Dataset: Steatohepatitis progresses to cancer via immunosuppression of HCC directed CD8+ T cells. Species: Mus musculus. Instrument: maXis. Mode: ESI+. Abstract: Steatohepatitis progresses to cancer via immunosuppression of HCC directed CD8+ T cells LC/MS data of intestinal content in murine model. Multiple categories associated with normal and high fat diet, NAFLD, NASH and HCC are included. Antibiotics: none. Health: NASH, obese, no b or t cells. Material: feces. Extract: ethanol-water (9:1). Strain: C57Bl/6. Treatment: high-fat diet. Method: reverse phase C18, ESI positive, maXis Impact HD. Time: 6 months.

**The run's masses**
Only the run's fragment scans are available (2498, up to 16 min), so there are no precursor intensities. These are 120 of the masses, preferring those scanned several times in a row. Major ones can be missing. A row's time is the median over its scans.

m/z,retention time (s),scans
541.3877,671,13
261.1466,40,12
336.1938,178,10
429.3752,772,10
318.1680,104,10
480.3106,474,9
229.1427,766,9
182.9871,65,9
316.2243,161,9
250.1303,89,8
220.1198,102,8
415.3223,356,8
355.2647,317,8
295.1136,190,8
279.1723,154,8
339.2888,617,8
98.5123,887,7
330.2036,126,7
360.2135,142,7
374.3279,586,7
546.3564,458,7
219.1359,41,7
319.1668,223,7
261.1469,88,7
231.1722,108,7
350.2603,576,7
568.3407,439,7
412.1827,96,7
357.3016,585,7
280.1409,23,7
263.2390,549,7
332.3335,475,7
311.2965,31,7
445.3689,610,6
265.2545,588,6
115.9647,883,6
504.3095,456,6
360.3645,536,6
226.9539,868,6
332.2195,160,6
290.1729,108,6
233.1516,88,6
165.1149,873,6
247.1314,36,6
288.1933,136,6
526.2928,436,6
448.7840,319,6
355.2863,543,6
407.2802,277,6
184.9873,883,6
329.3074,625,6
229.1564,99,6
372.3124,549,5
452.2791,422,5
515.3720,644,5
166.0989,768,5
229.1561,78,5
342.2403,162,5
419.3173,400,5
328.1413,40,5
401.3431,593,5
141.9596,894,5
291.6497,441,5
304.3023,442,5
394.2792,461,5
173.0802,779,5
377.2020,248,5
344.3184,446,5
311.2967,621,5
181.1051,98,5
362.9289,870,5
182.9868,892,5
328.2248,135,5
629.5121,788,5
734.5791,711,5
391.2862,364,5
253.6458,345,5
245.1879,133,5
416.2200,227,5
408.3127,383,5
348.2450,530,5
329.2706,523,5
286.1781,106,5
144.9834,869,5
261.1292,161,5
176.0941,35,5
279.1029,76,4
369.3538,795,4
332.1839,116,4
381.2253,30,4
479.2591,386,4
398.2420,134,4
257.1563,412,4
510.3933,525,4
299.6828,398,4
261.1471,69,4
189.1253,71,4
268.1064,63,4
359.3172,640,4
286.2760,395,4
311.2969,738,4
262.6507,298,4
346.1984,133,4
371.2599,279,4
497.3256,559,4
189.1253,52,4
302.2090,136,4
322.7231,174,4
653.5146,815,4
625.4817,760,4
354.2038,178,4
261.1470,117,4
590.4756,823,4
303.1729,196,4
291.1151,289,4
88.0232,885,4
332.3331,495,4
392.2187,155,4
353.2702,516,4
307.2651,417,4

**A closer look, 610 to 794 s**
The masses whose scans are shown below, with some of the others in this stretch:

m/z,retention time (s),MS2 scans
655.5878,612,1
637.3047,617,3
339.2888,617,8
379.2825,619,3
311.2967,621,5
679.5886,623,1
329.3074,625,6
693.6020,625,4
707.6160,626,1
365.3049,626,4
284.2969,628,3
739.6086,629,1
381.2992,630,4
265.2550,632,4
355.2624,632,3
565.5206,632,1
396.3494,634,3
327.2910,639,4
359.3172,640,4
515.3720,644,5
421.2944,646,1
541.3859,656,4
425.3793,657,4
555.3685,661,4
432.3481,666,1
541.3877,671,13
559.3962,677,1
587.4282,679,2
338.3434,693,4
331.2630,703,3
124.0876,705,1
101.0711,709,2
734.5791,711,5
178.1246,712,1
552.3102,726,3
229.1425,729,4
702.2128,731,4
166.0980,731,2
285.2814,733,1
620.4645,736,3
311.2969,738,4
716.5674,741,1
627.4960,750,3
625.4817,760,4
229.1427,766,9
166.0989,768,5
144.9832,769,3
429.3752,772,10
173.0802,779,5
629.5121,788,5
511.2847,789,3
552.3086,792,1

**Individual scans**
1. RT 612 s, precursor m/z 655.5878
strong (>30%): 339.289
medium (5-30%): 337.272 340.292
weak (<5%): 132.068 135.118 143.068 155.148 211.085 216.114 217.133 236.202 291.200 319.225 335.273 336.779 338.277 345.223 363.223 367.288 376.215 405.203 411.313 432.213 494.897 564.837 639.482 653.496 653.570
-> Composition C38H80NaO6+; not identified further. Confidence 0.91.

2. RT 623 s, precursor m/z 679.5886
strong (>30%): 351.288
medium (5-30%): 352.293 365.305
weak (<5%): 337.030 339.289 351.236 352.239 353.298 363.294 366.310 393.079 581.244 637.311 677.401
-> Composition C40H80NaO6+; not identified further. Confidence 0.93. Class: Fatty Acyls.

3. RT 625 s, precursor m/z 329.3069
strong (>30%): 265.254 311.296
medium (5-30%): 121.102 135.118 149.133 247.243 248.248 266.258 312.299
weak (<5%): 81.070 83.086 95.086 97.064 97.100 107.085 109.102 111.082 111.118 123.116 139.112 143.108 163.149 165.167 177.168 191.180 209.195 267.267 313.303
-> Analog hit: Methyl 12-hydroxyoctadecanoate | CCCCCCC(O)CCCCCCCCCCC(=O)OC | [M+H]+ | delta +14.0157 | +CH2. (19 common, 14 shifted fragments) Likely C20H40O3, observed as [M+H]+. Suggests one more CH2 (methylated form or homolog). The link is tentative.
Fragment ions:
  81.070 = C6H9+
  83.086 = C6H11+
  95.086 = C7H11+
  97.064 = C6H9O+
  97.100 = C7H13+
  107.085 = C8H11+
  109.102 = C8H13+
  111.082 = C7H11O+
  111.118 = C8H15+
  121.102 = C9H13+
  123.116 = C9H15+
  135.118 = C10H15+
  139.112 = C9H15O+
  143.108 = C8H15O2+
  149.133 = C11H17+
  163.149 = C12H19+
  247.243 = C18H31+
  265.254 = C18H33O+
  311.296 = C20H39O2+

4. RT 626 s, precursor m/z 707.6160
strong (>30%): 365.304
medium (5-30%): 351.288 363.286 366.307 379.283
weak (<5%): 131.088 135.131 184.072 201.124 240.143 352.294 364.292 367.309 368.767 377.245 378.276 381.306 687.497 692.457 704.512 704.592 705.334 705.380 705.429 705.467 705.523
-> Composition C42H84NaO6+; not identified further. Confidence 0.98. Class: Fatty Acyls.
Fragment ions:
  363.286 = C21H40NaO3+

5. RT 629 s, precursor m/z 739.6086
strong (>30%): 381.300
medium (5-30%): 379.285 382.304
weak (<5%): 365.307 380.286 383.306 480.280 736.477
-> Composition C42H84NaO8+; not identified further. Confidence 0.96.

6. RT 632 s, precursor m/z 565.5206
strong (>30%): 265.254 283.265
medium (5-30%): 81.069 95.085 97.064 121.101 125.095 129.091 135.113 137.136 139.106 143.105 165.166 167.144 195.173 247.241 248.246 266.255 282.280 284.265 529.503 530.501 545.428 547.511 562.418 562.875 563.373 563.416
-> Composition C36H69O4+; not identified further. Confidence 1.00.
Fragment ions:
  95.085 = C7H11+
  97.064 = C6H9O+
  121.101 = C9H13+
  129.091 = C7H13O2+
  165.166 = C12H21+
  167.144 = C11H19O+
  247.241 = C18H31+
  265.254 = C18H33O+
  283.265 = C18H35O2+
  529.503 = C36H65O2+
  547.511 = C36H67O3+

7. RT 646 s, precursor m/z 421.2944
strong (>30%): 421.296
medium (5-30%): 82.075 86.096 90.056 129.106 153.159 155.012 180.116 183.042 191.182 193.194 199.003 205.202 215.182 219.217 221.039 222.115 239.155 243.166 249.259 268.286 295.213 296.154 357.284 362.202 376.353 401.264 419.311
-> By mass alone: 90.056 C3H8NO2+, 86.096 C5H12N+. Commonly read as 86.096 (leucine or isoleucine immonium), though other structures fit. Formula: undetermined. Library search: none.

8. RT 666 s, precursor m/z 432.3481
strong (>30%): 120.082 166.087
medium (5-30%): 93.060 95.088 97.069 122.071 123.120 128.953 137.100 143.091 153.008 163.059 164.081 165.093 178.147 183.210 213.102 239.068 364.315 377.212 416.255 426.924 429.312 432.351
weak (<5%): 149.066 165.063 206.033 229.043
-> Composition C27H46NO3+; not identified further. Confidence 0.98.
Fragment ions:
  120.082 = C8H10N+
  165.093 = C10H13O2+
  166.087 = C9H12NO2+
  183.210 = C13H27+
  432.351 = C27H46NO3+ precursor

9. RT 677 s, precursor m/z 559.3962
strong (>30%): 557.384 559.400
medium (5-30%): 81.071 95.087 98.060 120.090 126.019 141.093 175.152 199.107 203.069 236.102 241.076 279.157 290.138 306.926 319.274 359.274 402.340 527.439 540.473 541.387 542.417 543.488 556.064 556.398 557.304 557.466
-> By mass alone: 141.093 C8H13O2+, 126.019 C5H4NO3+, 95.087 C7H11+, 81.071 C6H9+. Ranked ion formulas (unconfirmed): C29H55N2O8+, score 0.15. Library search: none.

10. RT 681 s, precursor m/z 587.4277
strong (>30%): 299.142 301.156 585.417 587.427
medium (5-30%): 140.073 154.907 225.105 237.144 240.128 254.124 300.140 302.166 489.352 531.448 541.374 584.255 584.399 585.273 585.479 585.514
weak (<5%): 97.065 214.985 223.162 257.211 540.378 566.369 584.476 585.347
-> Best ion formula, uncertain: C36H59O6+. A better scan would help confirm this.

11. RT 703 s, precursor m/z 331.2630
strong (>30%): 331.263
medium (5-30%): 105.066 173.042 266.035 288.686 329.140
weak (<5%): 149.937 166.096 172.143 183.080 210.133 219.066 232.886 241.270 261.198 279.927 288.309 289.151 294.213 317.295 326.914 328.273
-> Composition C20H36NaO2+; not identified further. This ion alone may not settle the call.

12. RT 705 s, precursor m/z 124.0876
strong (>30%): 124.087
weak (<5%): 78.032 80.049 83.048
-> C6H10N3+; most likely C6H9N3 as [M+H]+. No structure assigned. Confidence 0.89.
Fragment ions:
  80.049 = C5H6N+
  124.087 = C6H10N3+ precursor
Possible structures for C6H9N3 [M+H]+ (probability):
  4-methylpyridine-2,3-diamine, Cc1ccnc(N)c1N, p=38%
  1-prop-2-enyl-2H-triazine, C=CCN1C=CC=NN1, p=5%
  4-methylpyridine-2,5-diamine, Cc1cc(N)ncc1N, p=5%
  something else, p=52%

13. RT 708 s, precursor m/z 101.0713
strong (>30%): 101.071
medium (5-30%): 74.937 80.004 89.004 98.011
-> C4H9N2O+; most likely C4H8N2O as [M+H]+. No structure assigned.

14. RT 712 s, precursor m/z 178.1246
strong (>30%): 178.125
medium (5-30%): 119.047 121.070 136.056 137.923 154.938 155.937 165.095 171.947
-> Composition C11H16NO+; not identified further. A better scan would help confirm this.

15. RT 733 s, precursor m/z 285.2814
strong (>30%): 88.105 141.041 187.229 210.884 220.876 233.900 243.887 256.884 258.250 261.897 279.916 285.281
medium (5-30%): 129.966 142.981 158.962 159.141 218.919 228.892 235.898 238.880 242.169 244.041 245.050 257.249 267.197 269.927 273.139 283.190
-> Composition C18H37O2+; not identified further. A better scan would help confirm this. Much of the strong signal is not assigned to this ion.

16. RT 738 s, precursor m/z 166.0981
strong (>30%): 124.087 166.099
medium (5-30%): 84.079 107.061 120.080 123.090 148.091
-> C8H12N3O+; most likely C8H11N3O as [M+H]+. No structure assigned. Confidence 0.91.
Fragment ions:
  107.061 = C6H7N2+
  124.087 = C6H10N3+
  166.099 = C8H12N3O+ precursor

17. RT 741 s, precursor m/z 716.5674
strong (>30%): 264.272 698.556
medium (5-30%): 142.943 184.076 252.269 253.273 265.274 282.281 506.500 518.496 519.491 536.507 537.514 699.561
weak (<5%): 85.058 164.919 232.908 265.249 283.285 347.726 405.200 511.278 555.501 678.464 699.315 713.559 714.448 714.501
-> C40H78NO9+; most likely C40H77NO9 as [M+H]+. No structure assigned. Confidence 0.95. Class: Sphingolipids.
Fragment ions:
  184.076 = C12H10NO+
  252.269 = C17H34N+
  264.272 = C18H34N+
  282.281 = C18H36NO+
  506.500 = C33H64NO2+
  518.496 = C34H64NO2+
  519.491 = C38H63+
  536.507 = C34H66NO3+
  698.556 = C40H76NO8+

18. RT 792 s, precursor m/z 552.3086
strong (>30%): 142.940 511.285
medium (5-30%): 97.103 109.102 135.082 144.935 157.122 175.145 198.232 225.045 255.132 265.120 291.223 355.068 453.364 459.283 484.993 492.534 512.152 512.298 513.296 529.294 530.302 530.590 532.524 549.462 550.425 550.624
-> By mass alone: 109.102 C8H13+, 97.103 C7H13+. Formula: undetermined. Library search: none.

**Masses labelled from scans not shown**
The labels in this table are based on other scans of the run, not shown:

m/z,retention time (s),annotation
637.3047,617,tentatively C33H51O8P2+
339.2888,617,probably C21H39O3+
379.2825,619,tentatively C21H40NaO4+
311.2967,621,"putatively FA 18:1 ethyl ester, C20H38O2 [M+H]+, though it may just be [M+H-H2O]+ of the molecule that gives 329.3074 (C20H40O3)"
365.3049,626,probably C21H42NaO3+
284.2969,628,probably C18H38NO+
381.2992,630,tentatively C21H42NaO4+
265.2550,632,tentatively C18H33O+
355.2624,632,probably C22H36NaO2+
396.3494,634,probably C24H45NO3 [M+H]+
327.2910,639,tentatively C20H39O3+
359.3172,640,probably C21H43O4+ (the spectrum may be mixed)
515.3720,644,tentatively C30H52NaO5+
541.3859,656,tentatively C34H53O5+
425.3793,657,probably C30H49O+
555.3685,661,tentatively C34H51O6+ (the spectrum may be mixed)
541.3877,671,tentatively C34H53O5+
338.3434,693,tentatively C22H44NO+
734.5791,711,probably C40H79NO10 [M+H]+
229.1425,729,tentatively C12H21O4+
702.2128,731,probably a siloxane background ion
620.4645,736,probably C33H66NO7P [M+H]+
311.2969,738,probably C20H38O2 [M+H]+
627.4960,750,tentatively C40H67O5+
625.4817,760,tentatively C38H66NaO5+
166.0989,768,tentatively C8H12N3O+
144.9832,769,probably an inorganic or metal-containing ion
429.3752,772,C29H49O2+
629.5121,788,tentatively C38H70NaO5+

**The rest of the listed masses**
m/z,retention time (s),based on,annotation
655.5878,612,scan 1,C38H80NaO6+
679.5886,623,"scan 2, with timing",probably [2M+Na]+ of the molecule that gives 329.3074 (C20H40O3)
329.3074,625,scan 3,probably C20H40O3 [M+H]+
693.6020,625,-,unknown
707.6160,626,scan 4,C42H84NaO6+
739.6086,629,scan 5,C42H84NaO8+
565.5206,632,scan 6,C36H69O4+
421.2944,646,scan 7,unknown
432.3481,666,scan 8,C27H46NO3+
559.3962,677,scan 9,unknown
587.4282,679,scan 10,tentatively C36H59O6+
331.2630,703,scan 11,probably C20H36NaO2+
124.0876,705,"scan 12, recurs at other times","probably C6H9N3 [M+H]+ (perhaps background, or a peak's tail)"
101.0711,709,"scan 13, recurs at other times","probably C4H8N2O [M+H]+ (perhaps background, or a peak's tail)"
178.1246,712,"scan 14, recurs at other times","probably C11H16NO+ (perhaps background, or a peak's tail)"
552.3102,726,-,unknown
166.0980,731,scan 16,probably C8H11N3O [M+H]+
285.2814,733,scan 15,probably C18H37O2+ (the spectrum may be mixed)
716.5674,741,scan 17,probably C40H77NO9 [M+H]+
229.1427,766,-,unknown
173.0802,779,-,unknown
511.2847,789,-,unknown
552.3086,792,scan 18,unknown

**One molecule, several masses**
- At 625 s, 2 masses probably come from one molecule, C20H40O3: 329.3074 [M+H]+ and 679.5886 [2M+Na]+.